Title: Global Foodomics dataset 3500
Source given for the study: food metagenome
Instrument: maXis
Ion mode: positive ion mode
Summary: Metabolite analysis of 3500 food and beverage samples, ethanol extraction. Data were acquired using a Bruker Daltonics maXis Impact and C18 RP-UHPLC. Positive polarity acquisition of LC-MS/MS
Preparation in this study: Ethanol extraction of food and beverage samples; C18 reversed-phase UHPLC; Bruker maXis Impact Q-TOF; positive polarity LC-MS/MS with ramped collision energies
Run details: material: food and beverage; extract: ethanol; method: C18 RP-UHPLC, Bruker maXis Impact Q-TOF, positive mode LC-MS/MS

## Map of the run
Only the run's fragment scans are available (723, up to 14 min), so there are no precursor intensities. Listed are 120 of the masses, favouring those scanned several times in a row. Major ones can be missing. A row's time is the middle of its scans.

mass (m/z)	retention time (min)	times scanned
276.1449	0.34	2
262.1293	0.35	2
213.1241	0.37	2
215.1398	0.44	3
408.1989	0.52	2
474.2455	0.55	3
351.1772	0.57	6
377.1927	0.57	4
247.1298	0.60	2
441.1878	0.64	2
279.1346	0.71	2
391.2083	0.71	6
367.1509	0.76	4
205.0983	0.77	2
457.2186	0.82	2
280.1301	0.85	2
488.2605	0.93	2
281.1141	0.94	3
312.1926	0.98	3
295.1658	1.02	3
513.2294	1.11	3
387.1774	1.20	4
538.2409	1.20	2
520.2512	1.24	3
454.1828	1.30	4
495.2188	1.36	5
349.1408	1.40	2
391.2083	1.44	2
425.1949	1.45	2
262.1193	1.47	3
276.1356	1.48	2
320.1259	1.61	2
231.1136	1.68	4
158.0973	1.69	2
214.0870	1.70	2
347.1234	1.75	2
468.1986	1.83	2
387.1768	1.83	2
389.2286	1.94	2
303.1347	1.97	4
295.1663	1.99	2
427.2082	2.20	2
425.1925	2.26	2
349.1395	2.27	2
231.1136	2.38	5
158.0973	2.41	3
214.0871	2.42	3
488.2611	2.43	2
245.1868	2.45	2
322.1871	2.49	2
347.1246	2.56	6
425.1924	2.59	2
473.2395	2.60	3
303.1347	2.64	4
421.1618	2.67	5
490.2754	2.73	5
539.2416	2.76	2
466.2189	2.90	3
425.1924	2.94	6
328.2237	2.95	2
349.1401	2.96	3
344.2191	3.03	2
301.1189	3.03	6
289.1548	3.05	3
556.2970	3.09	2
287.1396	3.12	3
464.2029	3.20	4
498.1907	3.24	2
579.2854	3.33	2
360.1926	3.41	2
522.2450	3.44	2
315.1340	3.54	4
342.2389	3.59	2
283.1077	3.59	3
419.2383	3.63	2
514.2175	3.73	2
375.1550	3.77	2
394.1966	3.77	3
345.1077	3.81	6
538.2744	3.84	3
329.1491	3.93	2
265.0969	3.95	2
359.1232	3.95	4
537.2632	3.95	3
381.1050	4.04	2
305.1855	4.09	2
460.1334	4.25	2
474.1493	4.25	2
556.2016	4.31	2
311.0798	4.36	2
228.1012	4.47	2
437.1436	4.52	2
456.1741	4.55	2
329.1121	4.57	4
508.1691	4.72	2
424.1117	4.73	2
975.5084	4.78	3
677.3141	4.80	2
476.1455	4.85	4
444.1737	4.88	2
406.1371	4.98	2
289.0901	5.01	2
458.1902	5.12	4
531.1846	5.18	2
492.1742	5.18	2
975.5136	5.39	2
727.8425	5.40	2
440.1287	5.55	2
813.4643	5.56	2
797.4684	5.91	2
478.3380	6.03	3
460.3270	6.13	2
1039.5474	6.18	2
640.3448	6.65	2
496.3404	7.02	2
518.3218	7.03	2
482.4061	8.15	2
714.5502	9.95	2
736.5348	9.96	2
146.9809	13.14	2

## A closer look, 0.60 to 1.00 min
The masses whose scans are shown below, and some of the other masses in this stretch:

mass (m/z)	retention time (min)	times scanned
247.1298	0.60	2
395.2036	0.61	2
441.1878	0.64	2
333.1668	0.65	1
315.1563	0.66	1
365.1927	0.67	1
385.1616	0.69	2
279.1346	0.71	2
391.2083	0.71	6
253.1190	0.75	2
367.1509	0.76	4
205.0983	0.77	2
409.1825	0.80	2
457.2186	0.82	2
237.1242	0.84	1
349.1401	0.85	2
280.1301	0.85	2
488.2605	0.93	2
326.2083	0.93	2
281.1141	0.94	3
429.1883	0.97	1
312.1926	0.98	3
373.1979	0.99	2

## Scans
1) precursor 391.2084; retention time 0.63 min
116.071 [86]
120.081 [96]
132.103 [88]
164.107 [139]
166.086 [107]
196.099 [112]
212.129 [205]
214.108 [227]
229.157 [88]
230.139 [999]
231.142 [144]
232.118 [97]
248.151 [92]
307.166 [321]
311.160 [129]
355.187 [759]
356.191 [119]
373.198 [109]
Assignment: Likely formula C17H30N2O8 ([M+H]+, ion C17H31N2O8+). Likely class: Carboxylic acids and derivatives.
Annotated peaks: m/z 373.198 C17H29N2O7+ loss of H2O | m/z 355.187 C17H27N2O6+ loss of 2 H2O | m/z 311.160 C15H23N2O5+ | m/z 307.166 C16H23N2O4+ | m/z 248.151 C11H22NO5+ loss of C6H9NO3 | m/z 232.118 C10H18NO5+ loss of C7H13NO3 | m/z 230.139 C11H20NO4+ loss of C6H11NO4 | m/z 229.157 C11H21N2O3+ loss of C6H10O5 | m/z 214.108 C10H16NO4+ loss of C7H15NO4 | m/z 212.129 C11H18NO3+ loss of C6H13NO5 | m/z 196.099 C10H14NO3+ loss of C7H17NO5 | m/z 166.086 C9H12NO2+ | m/z 164.107 C10H14NO+ | m/z 132.103 C6H14NO2+ | m/z 120.081 C8H10N+ | m/z 116.071 C5H10NO2+

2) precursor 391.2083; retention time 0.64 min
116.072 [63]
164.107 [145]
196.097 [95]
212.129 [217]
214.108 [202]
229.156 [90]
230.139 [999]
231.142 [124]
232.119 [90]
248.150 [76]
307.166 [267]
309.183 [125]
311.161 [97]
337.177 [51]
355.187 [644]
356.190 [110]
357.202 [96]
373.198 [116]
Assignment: Likely formula C17H30N2O8 ([M+H]+, ion C17H31N2O8+).
Annotated peaks: m/z 373.198 C17H29N2O7+ loss of H2O | m/z 355.187 C17H27N2O6+ loss of 2 H2O | m/z 337.177 C17H25N2O5+ loss of 3 H2O | m/z 311.161 C15H23N2O5+ | m/z 309.183 C16H25N2O4+ | m/z 307.166 C16H23N2O4+ | m/z 248.150 C11H22NO5+ loss of C6H9NO3 | m/z 232.119 C10H18NO5+ loss of C7H13NO3 | m/z 230.139 C11H20NO4+ loss of C6H11NO4 | m/z 229.156 C11H21N2O3+ loss of C6H10O5 | m/z 214.108 C10H16NO4+ loss of C7H15NO4 | m/z 212.129 C11H18NO3+ loss of C6H13NO5 | m/z 196.097 C10H14NO3+ loss of C7H17NO5 | m/z 164.107 C10H14NO+ | m/z 116.072 C5H10NO2+

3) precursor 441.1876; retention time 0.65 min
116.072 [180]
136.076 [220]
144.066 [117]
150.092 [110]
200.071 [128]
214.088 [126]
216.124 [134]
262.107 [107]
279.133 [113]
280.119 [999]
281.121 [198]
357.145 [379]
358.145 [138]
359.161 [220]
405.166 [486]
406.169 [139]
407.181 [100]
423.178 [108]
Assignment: Likely formula C20H28N2O9 ([M+H]+, ion C20H29N2O9+). Likely class: Carboxylic acids and derivatives.
Annotated peaks: m/z 423.178 C20H27N2O8+ loss of H2O | m/z 405.166 C20H25N2O7+ loss of 2 H2O | m/z 359.161 C19H23N2O5+ | m/z 357.145 C19H21N2O5+ | m/z 280.119 C14H18NO5+ loss of C6H11NO4 | m/z 262.107 C14H16NO4+ loss of C6H13NO5 | m/z 216.124 C10H18NO4+ | m/z 214.088 C13H12NO2+ | m/z 200.071 C12H10NO2+ | m/z 150.092 C9H12NO+ | m/z 144.066 C6H10NO3+ | m/z 136.076 C8H10NO+
Structure candidates for C20H28N2O9 [M+H]+, most likely first: O=C(CNC(Cc1ccc(O)cc1)C(=O)N1CCCC1C(=O)O)C(O)C(O)C(O)CO (in silico), p=7% | O=C(O)C1CCCN1C(=O)C(Cc1ccc(O)cc1)NCC1(O)OC(CO)C(O)C1O (in silico), p=6% | none of these, p=87%

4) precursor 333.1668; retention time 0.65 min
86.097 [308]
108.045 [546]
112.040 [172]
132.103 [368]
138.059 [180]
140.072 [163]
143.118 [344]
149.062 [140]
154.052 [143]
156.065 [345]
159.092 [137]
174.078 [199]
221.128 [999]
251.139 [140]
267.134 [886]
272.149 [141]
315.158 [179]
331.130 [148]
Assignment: Ion formula probably C14H25N2O7+.
Annotated peaks: m/z 315.158 C14H23N2O6+ loss of H2O | m/z 267.134 C13H19N2O4+ | m/z 251.139 C13H19N2O3+ | m/z 221.128 C12H17N2O2+ | m/z 174.078 C7H12NO4+ loss of C7H13NO3 | m/z 159.092 C10H11N2+ | m/z 143.118 C7H15N2O+ loss of C7H10O6 | m/z 140.072 C7H10NO2+ loss of C7H15NO5 | m/z 132.103 C6H14NO2+ | m/z 112.040 C5H6NO2+ | m/z 108.045 C6H6NO+ | m/z 86.097 C5H12N+
Structure candidates for C14H26N2O8 [M+H-H2O]+, most likely first: CC(C)CC(NC(=O)CNCC(=O)C(O)C(O)C(O)CO)C(=O)O (in silico), p=9% | CCC(C)C(NC(=O)CNCC(=O)C(O)C(O)C(O)CO)C(=O)O (in silico), p=3% | none of these, p=88%

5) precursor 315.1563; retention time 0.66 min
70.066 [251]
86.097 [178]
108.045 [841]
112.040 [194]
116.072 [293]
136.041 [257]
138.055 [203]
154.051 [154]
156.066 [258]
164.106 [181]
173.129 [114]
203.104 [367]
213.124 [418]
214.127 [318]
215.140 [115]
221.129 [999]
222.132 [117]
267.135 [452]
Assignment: Ion formula probably C14H23N2O6+.
Annotated peaks: m/z 267.135 C13H19N2O4+ loss of CH4O2 | m/z 221.129 C12H17N2O2+ loss of C2H6O4 | m/z 215.140 C10H19N2O3+ loss of C4H4O3 | m/z 213.124 C10H17N2O3+ loss of C4H6O3 | m/z 203.104 C8H15N2O4+ loss of C6H8O2 | m/z 173.129 C8H17N2O2+ loss of C6H6O4 | m/z 156.066 C7H10NO3+ loss of C7H13NO3 | m/z 154.051 C7H8NO3+ loss of C7H15NO3 | m/z 138.055 C7H8NO2+ loss of C7H15NO4 | m/z 116.072 C5H10NO2+ loss of C9H13NO4 | m/z 112.040 C5H6NO2+ | m/z 108.045 C6H6NO+ | m/z 86.097 C5H12N+ | m/z 70.066 C4H8N+

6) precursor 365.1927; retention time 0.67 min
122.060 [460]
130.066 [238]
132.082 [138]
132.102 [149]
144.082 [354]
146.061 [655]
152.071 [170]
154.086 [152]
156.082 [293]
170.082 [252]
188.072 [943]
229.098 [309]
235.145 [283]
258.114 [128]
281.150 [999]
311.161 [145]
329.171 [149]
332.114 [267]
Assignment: Likely formula C15H28N2O8 ([M+H]+, ion C15H29N2O8+). This scan alone may not settle the call.
Annotated peaks: m/z 329.171 C15H25N2O6+ loss of 2 H2O | m/z 311.161 C15H23N2O5+ loss of 3 H2O | m/z 281.150 C14H21N2O4+ | m/z 235.145 C13H19N2O2+ | m/z 188.072 C11H10NO2+ | m/z 170.082 C8H12NO3+ loss of C7H17NO5 | m/z 156.082 C11H10N+ | m/z 154.086 C8H12NO2+ | m/z 152.071 C8H10NO2+ | m/z 146.061 C9H8NO+ | m/z 144.082 C10H10N+ | m/z 132.102 C6H14NO2+ | m/z 132.082 C9H10N+ | m/z 130.066 C9H8N+ | m/z 122.060 C7H8NO+
Structure candidates for C15H28N2O8 [M+H]+, most likely first: CC(C)CC(NC(=O)C(C)NCC(=O)C(O)C(O)C(O)CO)C(=O)O (in silico), p=7% | CC(C)CC(NC(=O)C(C)NC(C=O)C(O)C(O)C(O)CO)C(=O)O (in silico), p=3% | none of these, p=90%

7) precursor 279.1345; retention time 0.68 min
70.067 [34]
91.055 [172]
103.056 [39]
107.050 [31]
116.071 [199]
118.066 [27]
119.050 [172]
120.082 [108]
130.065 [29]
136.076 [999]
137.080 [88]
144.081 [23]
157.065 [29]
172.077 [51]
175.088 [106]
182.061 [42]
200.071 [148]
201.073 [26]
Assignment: Level 3: C14H18N2O4 | [M+H]+ | tyrosyl-proline or isomer | NC(Cc1ccc(O)cc1)C(=O)N1CCCC1C(=O)O.
Annotated peaks: m/z 144.081 C10H10N+ loss of C4H9NO4 | m/z 136.076 C8H10NO+ loss of C6H9NO3 | m/z 119.050 C8H7O+ loss of C6H12N2O3 | m/z 116.071 C5H10NO2+ loss of C9H9NO2 | m/z 91.055 C7H7+ loss of C7H12N2O4

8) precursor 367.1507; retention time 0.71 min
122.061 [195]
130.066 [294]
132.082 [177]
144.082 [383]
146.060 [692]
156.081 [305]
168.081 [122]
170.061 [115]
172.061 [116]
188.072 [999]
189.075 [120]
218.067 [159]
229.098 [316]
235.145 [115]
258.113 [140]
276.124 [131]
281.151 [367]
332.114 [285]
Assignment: Level 3: C17H22N2O7 | [M+H]+ | 1-beta-D-Glucopyranosyl-L-tryptophan or isomer | NC(Cc1cn(C2OC(CO)C(O)C(O)C2O)c2ccccc12)C(=O)O.
Annotated peaks: m/z 332.114 C17H18NO6+ loss of H2O + NH3 | m/z 276.124 C15H18NO4+ loss of C2H5NO3 | m/z 258.113 C15H16NO3+ loss of C2H7NO4 | m/z 229.098 C13H13N2O2+ loss of C4H10O5 | m/z 218.067 C8H12NO6+ loss of C9H11NO | m/z 188.072 C11H10NO2+ loss of C6H13NO5 | m/z 172.061 C7H10NO4+ loss of C10H13NO3 | m/z 170.061 C11H8NO+ loss of C6H15NO6 | m/z 168.081 C12H10N+ loss of C5H13NO7 | m/z 156.081 C11H10N+ | m/z 146.060 C9H8NO+ | m/z 144.082 C10H10N+ | m/z 132.082 C9H10N+ | m/z 130.066 C9H8N+

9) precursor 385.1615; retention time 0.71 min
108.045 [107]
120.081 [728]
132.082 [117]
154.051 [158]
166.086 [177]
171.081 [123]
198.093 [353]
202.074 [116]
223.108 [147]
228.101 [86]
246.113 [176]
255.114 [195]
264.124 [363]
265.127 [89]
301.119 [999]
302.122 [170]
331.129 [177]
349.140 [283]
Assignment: Likely formula C17H24N2O8 ([M+H]+, ion C17H25N2O8+). Likely class: Carboxylic acids and derivatives.
Annotated peaks: m/z 349.140 C17H21N2O6+ loss of 2 H2O | m/z 331.129 C17H19N2O5+ loss of 3 H2O | m/z 301.119 C16H17N2O4+ | m/z 264.124 C14H18NO4+ loss of C3H7NO4 | m/z 255.114 C15H15N2O2+ | m/z 246.113 C14H16NO3+ loss of C3H9NO5 | m/z 223.108 C11H15N2O3+ loss of C6H10O5 | m/z 202.074 C11H10N2O2+• | m/z 198.093 C13H12NO+ | m/z 171.081 C12H11O+ | m/z 166.086 C9H12NO2+ | m/z 154.051 C7H8NO3+ | m/z 132.082 C9H10N+ | m/z 120.081 C8H10N+ | m/z 108.045 C6H6NO+
Structure candidates for C17H24N2O8 [M+H]+, most likely first: O=C(CNCC(=O)C(O)C(O)C(O)CO)NC(Cc1ccccc1)C(=O)O (in silico), p=12% | O=C(CNC1C(O)OC(CO)C(O)C1O)NC(Cc1ccccc1)C(=O)O (in silico), p=5% | none of these, p=83%

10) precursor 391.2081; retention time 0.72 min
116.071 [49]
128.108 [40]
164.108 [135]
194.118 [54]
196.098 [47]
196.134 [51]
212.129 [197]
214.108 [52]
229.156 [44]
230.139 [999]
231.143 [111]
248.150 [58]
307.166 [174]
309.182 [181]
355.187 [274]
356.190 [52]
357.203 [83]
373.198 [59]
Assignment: Likely formula C17H30N2O8 ([M+H]+, ion C17H31N2O8+). Likely class: Carboxylic acids and derivatives.
Annotated peaks: m/z 373.198 C17H29N2O7+ loss of H2O | m/z 355.187 C17H27N2O6+ loss of 2 H2O | m/z 309.182 C16H25N2O4+ | m/z 307.166 C16H23N2O4+ | m/z 248.150 C11H22NO5+ loss of C6H9NO3 | m/z 230.139 C11H20NO4+ loss of C6H11NO4 | m/z 229.156 C11H21N2O3+ loss of C6H10O5 | m/z 214.108 C10H16NO4+ loss of C7H15NO4 | m/z 212.129 C11H18NO3+ loss of C6H13NO5 | m/z 196.134 C11H18NO2+ loss of C6H13NO6 | m/z 196.098 C10H14NO3+ loss of C7H17NO5 | m/z 194.118 C11H16NO2+ loss of C6H15NO6 | m/z 164.108 C10H14NO+ | m/z 116.071 C5H10NO2+
Structure candidates for C17H30N2O8 [M+H]+, most likely first: CC(C)CC(NCC(=O)C(O)C(O)C(O)CO)C(=O)N1CCCC1C(=O)O (in silico), p=17% | CCC(C)C(NCC(=O)C(O)C(O)C(O)CO)C(=O)N1CCCC1C(=O)O (in silico), p=3% | none of these, p=80%

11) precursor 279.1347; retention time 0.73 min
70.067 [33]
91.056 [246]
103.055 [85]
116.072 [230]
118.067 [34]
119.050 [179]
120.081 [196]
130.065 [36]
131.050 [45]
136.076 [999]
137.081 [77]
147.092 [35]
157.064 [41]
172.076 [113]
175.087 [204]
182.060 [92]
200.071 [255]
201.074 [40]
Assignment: Likely tyrosyl-proline, NC(Cc1ccc(O)cc1)C(=O)N1CCCC1C(=O)O or a close isomer (C14H18N2O4, [M+H]+). Likely class: Carboxylic acids and derivatives.
Annotated peaks: m/z 200.071 C12H10NO2+ | m/z 182.060 C12H8NO+ | m/z 175.087 C10H11N2O+ loss of C4H8O3 | m/z 172.076 C11H10NO+ loss of C3H9NO3 | m/z 136.076 C8H10NO+ loss of C6H9NO3 | m/z 131.050 C9H7O+ loss of C5H12N2O3 | m/z 120.081 C8H10N+ loss of C6H9NO4 | m/z 119.050 C8H7O+ loss of C6H12N2O3 | m/z 116.072 C5H10NO2+ loss of C9H9NO2 | m/z 103.055 C8H7+ loss of C6H12N2O4 | m/z 91.056 C7H7+ loss of C7H12N2O4

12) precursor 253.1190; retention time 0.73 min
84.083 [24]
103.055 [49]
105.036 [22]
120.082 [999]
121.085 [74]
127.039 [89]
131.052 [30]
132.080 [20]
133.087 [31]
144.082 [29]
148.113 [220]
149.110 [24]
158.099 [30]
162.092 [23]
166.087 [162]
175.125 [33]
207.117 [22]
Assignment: [M+H]+ of C12H16N2O4; a weak lead is Ser-phe, NC(CO)C(=O)NC(Cc1ccccc1)C(=O)O or something close to it. Likely class: Carboxylic acids and derivatives.
Annotated peaks: m/z 166.087 C9H12NO2+ loss of C3H5NO2 | m/z 148.113 C10H14N+ loss of C2H3NO4 | m/z 127.039 C6H7O3+ loss of C6H10N2O | m/z 120.082 C8H10N+ loss of C4H7NO4 | m/z 103.055 C8H7+ loss of C4H10N2O4
Structure candidates for C12H16N2O4 [M+H]+, most likely first: Ser-phe, NC(CO)C(=O)NC(Cc1ccccc1)C(=O)O, p=39% | H-Phe-Ser-OH, NC(Cc1ccccc1)C(=O)NC(CO)C(=O)O, p=3% | none of these, p=58%

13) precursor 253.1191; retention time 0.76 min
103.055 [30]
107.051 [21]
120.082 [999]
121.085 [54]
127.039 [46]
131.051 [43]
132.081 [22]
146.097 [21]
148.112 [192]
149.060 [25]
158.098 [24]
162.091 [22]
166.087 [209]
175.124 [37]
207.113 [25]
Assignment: [M+H]+ of C12H16N2O4; a weak lead is Ser-phe, NC(CO)C(=O)NC(Cc1ccccc1)C(=O)O or something close to it. Likely class: Carboxylic acids and derivatives.
Annotated peaks: m/z 166.087 C9H12NO2+ loss of C3H5NO2 | m/z 148.112 C10H14N+ loss of C2H3NO4 | m/z 127.039 C6H7O3+ loss of C6H10N2O | m/z 120.082 C8H10N+ loss of C4H7NO4
Structure candidates for C12H16N2O4 [M+H]+, most likely first: Ser-phe, NC(CO)C(=O)NC(Cc1ccccc1)C(=O)O, p=39% | H-Phe-Ser-OH, NC(Cc1ccccc1)C(=O)NC(CO)C(=O)O, p=3% | none of these, p=58%

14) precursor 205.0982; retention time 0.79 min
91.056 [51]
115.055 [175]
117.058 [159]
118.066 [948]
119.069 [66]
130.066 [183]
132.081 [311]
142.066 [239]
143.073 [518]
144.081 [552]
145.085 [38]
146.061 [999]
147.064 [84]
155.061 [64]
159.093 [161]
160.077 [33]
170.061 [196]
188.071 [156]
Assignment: Neutral formula C11H12N2O2 ([M+H]+); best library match Tryptophan, SMILES NC(Cc1c[nH]c2ccccc12)C(=O)O.
Annotated peaks: m/z 188.071 C11H10NO2+ loss of NH3 | m/z 170.061 C11H8NO+ loss of H2O + NH3 | m/z 159.093 C10H11N2+ tryptophan immonium | m/z 146.061 C9H8NO+ loss of C2H5NO | m/z 144.081 C10H10N+ loss of CH3NO2 | m/z 143.073 C10H9N+• | m/z 142.066 C10H8N+ loss of CH5NO2 | m/z 132.081 C9H10N+ loss of C2H3NO2 | m/z 130.066 C9H8N+ indolylmethyl (quinolinium) | m/z 118.066 C8H8N+ loss of C3H5NO2 | m/z 117.058 C8H7N+• | m/z 115.055 C9H7+ loss of C2H6N2O2 | m/z 91.056 C7H7+ loss of C4H6N2O2

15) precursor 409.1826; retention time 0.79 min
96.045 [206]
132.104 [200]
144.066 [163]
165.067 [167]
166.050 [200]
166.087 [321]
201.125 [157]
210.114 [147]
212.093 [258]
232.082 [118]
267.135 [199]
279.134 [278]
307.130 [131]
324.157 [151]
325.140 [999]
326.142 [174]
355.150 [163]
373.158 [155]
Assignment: Ion formula probably C16H29N2O10+.
Annotated peaks: m/z 355.150 C16H23N2O7+ loss of 3 H2O | m/z 325.140 C15H21N2O6+ | m/z 307.130 C15H19N2O5+ | m/z 279.134 C14H19N2O4+ | m/z 267.135 C13H19N2O4+ | m/z 232.082 C9H14NO6+ loss of C7H15NO4 | m/z 212.093 C10H14NO4+ loss of C6H15NO6 | m/z 210.114 C11H16NO3+ loss of C5H13NO7 | m/z 201.125 C9H17N2O3+ | m/z 166.087 C9H12NO2+ | m/z 166.050 C8H8NO3+ | m/z 165.067 C8H9N2O2+ | m/z 144.066 C6H10NO3+ | m/z 132.104 C6H14NO2+ | m/z 96.045 C5H6NO+
Structure candidates for C16H28N2O10 [M+H]+, most likely first: CC(C)CC(NC(=O)C(CC(=O)O)NCC(=O)C(O)C(O)C(O)CO)C(=O)O (in silico), p=6% | N-(1-deoxyfructos-1-yl)-isoleucyl-aspartate, CCC(C)C(NCC1(O)OCC(O)C(O)C1O)C(=O)NC(CC(=O)O)C(=O)O, p=4% | none of these, p=90%

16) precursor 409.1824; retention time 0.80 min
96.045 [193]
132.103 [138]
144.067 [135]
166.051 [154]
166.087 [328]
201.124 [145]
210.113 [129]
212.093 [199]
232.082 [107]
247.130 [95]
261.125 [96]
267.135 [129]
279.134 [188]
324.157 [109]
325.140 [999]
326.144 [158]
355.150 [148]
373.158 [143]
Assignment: Ion formula probably C16H29N2O10+.
Annotated peaks: m/z 355.150 C16H23N2O7+ loss of 3 H2O | m/z 325.140 C15H21N2O6+ | m/z 279.134 C14H19N2O4+ | m/z 267.135 C13H19N2O4+ | m/z 261.125 C14H17N2O3+ | m/z 247.130 C10H19N2O5+ loss of C6H10O5 | m/z 232.082 C9H14NO6+ loss of C7H15NO4 | m/z 212.093 C10H14NO4+ loss of C6H15NO6 | m/z 210.113 C11H16NO3+ loss of C5H13NO7 | m/z 201.124 C9H17N2O3+ | m/z 166.087 C9H12NO2+ | m/z 166.051 C8H8NO3+ | m/z 144.067 C6H10NO3+ | m/z 132.103 C6H14NO2+ | m/z 96.045 C5H6NO+
Structure candidates for C16H28N2O10 [M+H]+, most likely first: CC(C)CC(NC(=O)C(CC(=O)O)NCC(=O)C(O)C(O)C(O)CO)C(=O)O (in silico), p=6% | N-(1-deoxyfructos-1-yl)-isoleucyl-aspartate, CCC(C)C(NCC1(O)OCC(O)C(O)C1O)C(=O)NC(CC(=O)O)C(=O)O, p=4% | none of these, p=90%

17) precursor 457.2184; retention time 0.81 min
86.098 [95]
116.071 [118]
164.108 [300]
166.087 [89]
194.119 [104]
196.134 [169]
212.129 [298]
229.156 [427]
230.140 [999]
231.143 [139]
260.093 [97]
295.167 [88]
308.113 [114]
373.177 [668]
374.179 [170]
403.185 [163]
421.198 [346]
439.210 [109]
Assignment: Likely formula C21H32N2O9 ([M+H]+, ion C21H33N2O9+). Likely class: Carboxylic acids and derivatives.
Annotated peaks: m/z 439.210 C21H31N2O8+ loss of H2O | m/z 421.198 C21H29N2O7+ loss of 2 H2O | m/z 403.185 C18H29NO9+• | m/z 373.177 C20H25N2O5+ | m/z 308.113 C15H18NO6+ loss of C6H15NO3 | m/z 295.167 C15H23N2O4+ loss of C6H10O5 | m/z 230.140 C11H20NO4+ | m/z 229.156 C11H21N2O3+ | m/z 212.129 C11H18NO3+ | m/z 196.134 C11H18NO2+ | m/z 194.119 C11H16NO2+ | m/z 166.087 C9H12NO2+ | m/z 164.108 C10H14NO+ | m/z 116.071 C5H10NO2+ | m/z 86.098 C5H12N+

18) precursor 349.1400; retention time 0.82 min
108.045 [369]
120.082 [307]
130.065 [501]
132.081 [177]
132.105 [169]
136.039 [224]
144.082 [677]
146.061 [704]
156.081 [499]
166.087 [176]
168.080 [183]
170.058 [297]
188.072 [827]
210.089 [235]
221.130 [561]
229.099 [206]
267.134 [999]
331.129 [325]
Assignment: Ion formula probably C17H21N2O6+. This ion alone may not settle the call.
Annotated peaks: m/z 331.129 C17H19N2O5+ loss of H2O | m/z 267.134 C13H19N2O4+ loss of C4H2O2 | m/z 229.099 C13H13N2O2+ loss of C4H8O4 | m/z 221.130 C12H17N2O2+ loss of C5H4O4 | m/z 210.089 C11H14O4+• | m/z 188.072 C11H10NO2+ loss of C6H11NO4 | m/z 170.058 C8H10O4+• | m/z 166.087 C9H12NO2+ loss of C8H9NO4 | m/z 156.081 C11H10N+ loss of C6H11NO6 | m/z 146.061 C9H8NO+ | m/z 144.082 C10H10N+ | m/z 136.039 C7H6NO2+ | m/z 132.081 C9H10N+ | m/z 130.065 C9H8N+ | m/z 120.082 C8H10N+ | m/z 108.045 C6H6NO+

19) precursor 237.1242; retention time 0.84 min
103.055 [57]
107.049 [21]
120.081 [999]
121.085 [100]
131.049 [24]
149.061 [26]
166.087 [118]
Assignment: Likely formula C12H16N2O3 ([M+H]+, ion C12H17N2O3+). Likely class: Carboxylic acids and derivatives.
Annotated peaks: m/z 166.087 C9H12NO2+ loss of C3H5NO | m/z 120.081 C8H10N+ loss of C4H7NO3 | m/z 103.055 C8H7+ loss of C4H10N2O3
Structure candidates for C12H16N2O3 [M+H]+, most likely first: 2-(ethylcarbamoylamino)-3-phenylpropanoic acid, CCNC(=O)NC(Cc1ccccc1)C(=O)O, p=14% | Ala-phe, CC(N)C(=O)NC(Cc1ccccc1)C(=O)O, p=11% | beta-Ala-Phe, NCCC(=O)NC(Cc1ccccc1)C(=O)O, p=5% | none of these, p=70%

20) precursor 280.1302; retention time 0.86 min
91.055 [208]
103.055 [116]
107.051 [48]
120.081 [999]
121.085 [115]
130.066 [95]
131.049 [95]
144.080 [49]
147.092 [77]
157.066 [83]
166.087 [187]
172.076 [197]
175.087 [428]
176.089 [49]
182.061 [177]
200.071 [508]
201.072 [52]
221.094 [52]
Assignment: [M+H]+ of C13H17N3O4. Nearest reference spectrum asparaginyl-phenylalanine, NC(=O)CC(N)C(=O)NC(Cc1ccccc1)C(=O)O; the fit is partial, so an isomer is as likely.
Annotated peaks: m/z 221.094 C11H13N2O3+ loss of C2H5NO | m/z 200.071 C12H10NO2+ | m/z 182.061 C12H8NO+ | m/z 175.087 C10H11N2O+ loss of C3H7NO3 | m/z 172.076 C11H10NO+ loss of C2H8N2O3 | m/z 166.087 C9H12NO2+ loss of C4H6N2O2 | m/z 157.066 C11H9O+ loss of C2H9N3O3 | m/z 147.092 C9H11N2+ loss of C4H7NO4 | m/z 131.049 C9H7O+ loss of C4H11N3O3 | m/z 130.066 C9H8N+ loss of C4H10N2O4 | m/z 120.081 C8H10N+ loss of C5H8N2O4 | m/z 103.055 C8H7+ loss of C5H11N3O4 | m/z 91.055 C7H7+ loss of C6H11N3O4

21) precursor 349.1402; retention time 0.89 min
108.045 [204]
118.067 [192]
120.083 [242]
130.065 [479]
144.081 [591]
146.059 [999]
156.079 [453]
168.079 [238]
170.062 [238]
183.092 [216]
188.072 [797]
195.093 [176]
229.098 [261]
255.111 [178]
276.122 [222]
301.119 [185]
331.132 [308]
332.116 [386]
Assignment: Likely formula C17H20N2O6 ([M+H]+, ion C17H21N2O6+).
Annotated peaks: m/z 332.116 C17H18NO6+ loss of NH3 | m/z 331.132 C17H19N2O5+ loss of H2O | m/z 301.119 C16H17N2O4+ loss of CH4O2 | m/z 255.111 C12H17NO5+• | m/z 229.098 C13H13N2O2+ loss of C4H8O4 | m/z 195.093 C13H11N2+ loss of C4H10O6 | m/z 188.072 C11H10NO2+ loss of C6H11NO4 | m/z 183.092 C12H11N2+ loss of C5H10O6 | m/z 168.079 C9H12O3+• | m/z 144.081 C10H10N+ | m/z 130.065 C9H8N+ | m/z 108.045 C6H6NO+

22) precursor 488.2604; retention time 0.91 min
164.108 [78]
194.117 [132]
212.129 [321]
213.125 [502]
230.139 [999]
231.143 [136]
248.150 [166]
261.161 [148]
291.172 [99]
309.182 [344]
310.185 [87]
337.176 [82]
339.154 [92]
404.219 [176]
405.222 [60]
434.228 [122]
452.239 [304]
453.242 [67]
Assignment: Likely formula C22H37N3O9 ([M+H]+, ion C22H38N3O9+).
Annotated peaks: m/z 452.239 C22H34N3O7+ loss of 2 H2O | m/z 434.228 C19H34N2O9+• | m/z 404.219 C21H30N3O5+ | m/z 337.176 C17H25N2O5+ loss of C5H13NO4 | m/z 309.182 C16H25N2O4+ loss of C6H13NO5 | m/z 291.172 C16H23N2O3+ loss of C6H15NO6 | m/z 261.161 C15H21N2O2+ | m/z 248.150 C11H22NO5+ | m/z 230.139 C11H20NO4+ | m/z 213.125 C10H17N2O3+ | m/z 212.129 C11H18NO3+ | m/z 194.117 C11H16NO2+ | m/z 164.108 C10H14NO+
Structure candidates for C22H37N3O9 [M+H]+, most likely first: CC(C)CC(NCC(=O)C(O)C(O)C(O)CO)C(=O)N1CCCC1C(=O)N1CCCC1C(=O)O (in silico), p=9% | CCC(C)C(NCC(=O)C(O)C(O)C(O)CO)C(=O)N1CCCC1C(=O)N1CCCC1C(=O)O (in silico), p=5% | none of these, p=86%

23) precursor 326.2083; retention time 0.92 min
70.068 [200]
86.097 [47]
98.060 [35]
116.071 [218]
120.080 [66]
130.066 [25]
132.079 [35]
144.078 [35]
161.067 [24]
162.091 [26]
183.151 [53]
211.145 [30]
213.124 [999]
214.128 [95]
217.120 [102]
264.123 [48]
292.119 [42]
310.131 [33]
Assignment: [M+H]+ of C16H27N3O4; a weak lead is Ile-Pro-Pro, CCC(C)C(N)C(=O)N1CCCC1C(=O)N1CCCC1C(=O)O or something close to it. Likely class: Polypeptides.
Annotated peaks: m/z 217.120 C9H17N2O4+ loss of C7H11N | m/z 213.124 C10H17N2O3+ loss of C6H11NO | m/z 183.151 C10H19N2O+ loss of C6H9NO3 | m/z 116.071 C5H10NO2+ | m/z 86.097 C5H12N+
Structure candidates for C16H27N3O4 [M+H]+, most likely first: Ile-Pro-Pro, CCC(C)C(N)C(=O)N1CCCC1C(=O)N1CCCC1C(=O)O, p=34% | Leu-Pro-Pro, CC(C)CC(N)C(=O)N1CCCC1C(=O)N1CCCC1C(=O)O, p=30% | none of these, p=36%

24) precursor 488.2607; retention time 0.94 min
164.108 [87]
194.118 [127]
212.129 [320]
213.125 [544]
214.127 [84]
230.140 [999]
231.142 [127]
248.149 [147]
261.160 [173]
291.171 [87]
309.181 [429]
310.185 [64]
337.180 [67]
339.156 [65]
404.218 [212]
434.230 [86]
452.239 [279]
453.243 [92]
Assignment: Likely formula C22H37N3O9 ([M+H]+, ion C22H38N3O9+).
Annotated peaks: m/z 452.239 C22H34N3O7+ loss of 2 H2O | m/z 434.230 C22H32N3O6+ loss of 3 H2O | m/z 404.218 C21H30N3O5+ | m/z 339.156 C16H23N2O6+ loss of C6H15NO3 | m/z 309.181 C16H25N2O4+ loss of C6H13NO5 | m/z 291.171 C16H23N2O3+ loss of C6H15NO6 | m/z 261.160 C15H21N2O2+ | m/z 230.140 C11H20NO4+ | m/z 213.125 C10H17N2O3+ | m/z 212.129 C11H18NO3+ | m/z 194.118 C11H16NO2+ | m/z 164.108 C10H14NO+
Structure candidates for C22H37N3O9 [M+H]+, most likely first: CC(C)CC(NCC(=O)C(O)C(O)C(O)CO)C(=O)N1CCCC1C(=O)N1CCCC1C(=O)O (in silico), p=9% | CCC(C)C(NCC(=O)C(O)C(O)C(O)CO)C(=O)N1CCCC1C(=O)N1CCCC1C(=O)O (in silico), p=5% | none of these, p=86%

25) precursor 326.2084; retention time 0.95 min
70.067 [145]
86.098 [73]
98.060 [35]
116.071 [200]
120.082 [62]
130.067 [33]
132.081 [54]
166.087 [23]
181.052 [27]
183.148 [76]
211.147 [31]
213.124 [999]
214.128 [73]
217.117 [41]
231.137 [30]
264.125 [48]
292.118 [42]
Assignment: Likely formula C16H27N3O4 ([M+H]+, ion C16H28N3O4+). This scan alone may not settle the call.
Annotated peaks: m/z 213.124 C10H17N2O3+ loss of C6H11NO | m/z 132.081 C9H10N+ loss of C7H18N2O4 | m/z 120.082 C8H10N+ | m/z 116.071 C5H10NO2+
Structure candidates for C16H27N3O4 [M+H]+, most likely first: Ile-Pro-Pro, CCC(C)C(N)C(=O)N1CCCC1C(=O)N1CCCC1C(=O)O, p=45% | Leu-Pro-Pro, CC(C)CC(N)C(=O)N1CCCC1C(=O)N1CCCC1C(=O)O, p=10% | none of these, p=45%

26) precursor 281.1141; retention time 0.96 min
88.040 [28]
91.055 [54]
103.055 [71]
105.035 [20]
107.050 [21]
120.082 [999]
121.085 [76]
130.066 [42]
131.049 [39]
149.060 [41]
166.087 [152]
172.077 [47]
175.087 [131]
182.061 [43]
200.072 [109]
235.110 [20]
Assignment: Level 2: Asp-Phe | C13H16N2O5 | [M+H]+ | NC(CC(=O)O)C(=O)NC(Cc1ccccc1)C(=O)O. Belongs to Carboxylic acids and derivatives.
Annotated peaks: m/z 235.110 C12H15N2O3+ loss of CH2O2 | m/z 200.072 C12H10NO2+ | m/z 182.061 C12H8NO+ | m/z 175.087 C10H11N2O+ loss of C3H6O4 | m/z 172.077 C11H10NO+ loss of C2H7NO4 | m/z 166.087 C9H12NO2+ loss of C4H5NO3 | m/z 149.060 C9H9O2+ loss of C4H8N2O3 | m/z 131.049 C9H7O+ loss of C4H10N2O4 | m/z 130.066 C9H8N+ loss of C4H9NO5 | m/z 120.082 C8H10N+ phenylalanine immonium | m/z 107.050 C7H7O+ loss of C6H10N2O4 | m/z 103.055 C8H7+ loss of C5H10N2O5 | m/z 91.055 C7H7+ benzyl/tropylium | m/z 88.040 C3H6NO2+ loss of C10H11NO3

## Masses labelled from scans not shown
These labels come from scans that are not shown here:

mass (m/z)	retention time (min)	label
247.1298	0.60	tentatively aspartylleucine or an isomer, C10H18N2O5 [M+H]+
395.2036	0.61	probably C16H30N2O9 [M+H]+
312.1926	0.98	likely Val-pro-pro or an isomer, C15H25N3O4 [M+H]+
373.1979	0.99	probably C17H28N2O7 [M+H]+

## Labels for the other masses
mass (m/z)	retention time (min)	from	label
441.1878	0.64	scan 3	probably C20H28N2O9 [M+H]+
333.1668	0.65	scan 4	tentatively C14H25N2O7+
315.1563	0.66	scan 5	tentatively C14H23N2O6+
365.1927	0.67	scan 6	probably C15H28N2O8 [M+H]+
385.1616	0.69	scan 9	probably C17H24N2O8 [M+H]+
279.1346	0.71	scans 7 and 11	likely tyrosyl-proline or an isomer, C14H18N2O4 [M+H]+
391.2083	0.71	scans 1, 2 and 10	probably C17H30N2O8 [M+H]+
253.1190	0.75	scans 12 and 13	tentatively Ser-phe or an isomer, C12H16N2O4 [M+H]+
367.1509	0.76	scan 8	tentatively 1-beta-D-Glucopyranosyl-L-tryptophan or an isomer, C17H22N2O7 [M+H]+
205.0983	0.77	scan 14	putatively Tryptophan, C11H12N2O2 [M+H]+
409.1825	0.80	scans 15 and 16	tentatively C16H29N2O10+
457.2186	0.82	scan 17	probably C21H32N2O9 [M+H]+
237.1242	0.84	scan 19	probably C12H16N2O3 [M+H]+
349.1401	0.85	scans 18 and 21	probably C17H20N2O6 [M+H]+
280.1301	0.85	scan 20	tentatively asparaginyl-phenylalanine or an isomer, C13H17N3O4 [M+H]+
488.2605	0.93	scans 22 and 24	probably C22H37N3O9 [M+H]+
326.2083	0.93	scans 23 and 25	tentatively Ile-Pro-Pro or an isomer, C16H27N3O4 [M+H]+
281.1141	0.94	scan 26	putatively Asp-Phe, C13H16N2O5 [M+H]+
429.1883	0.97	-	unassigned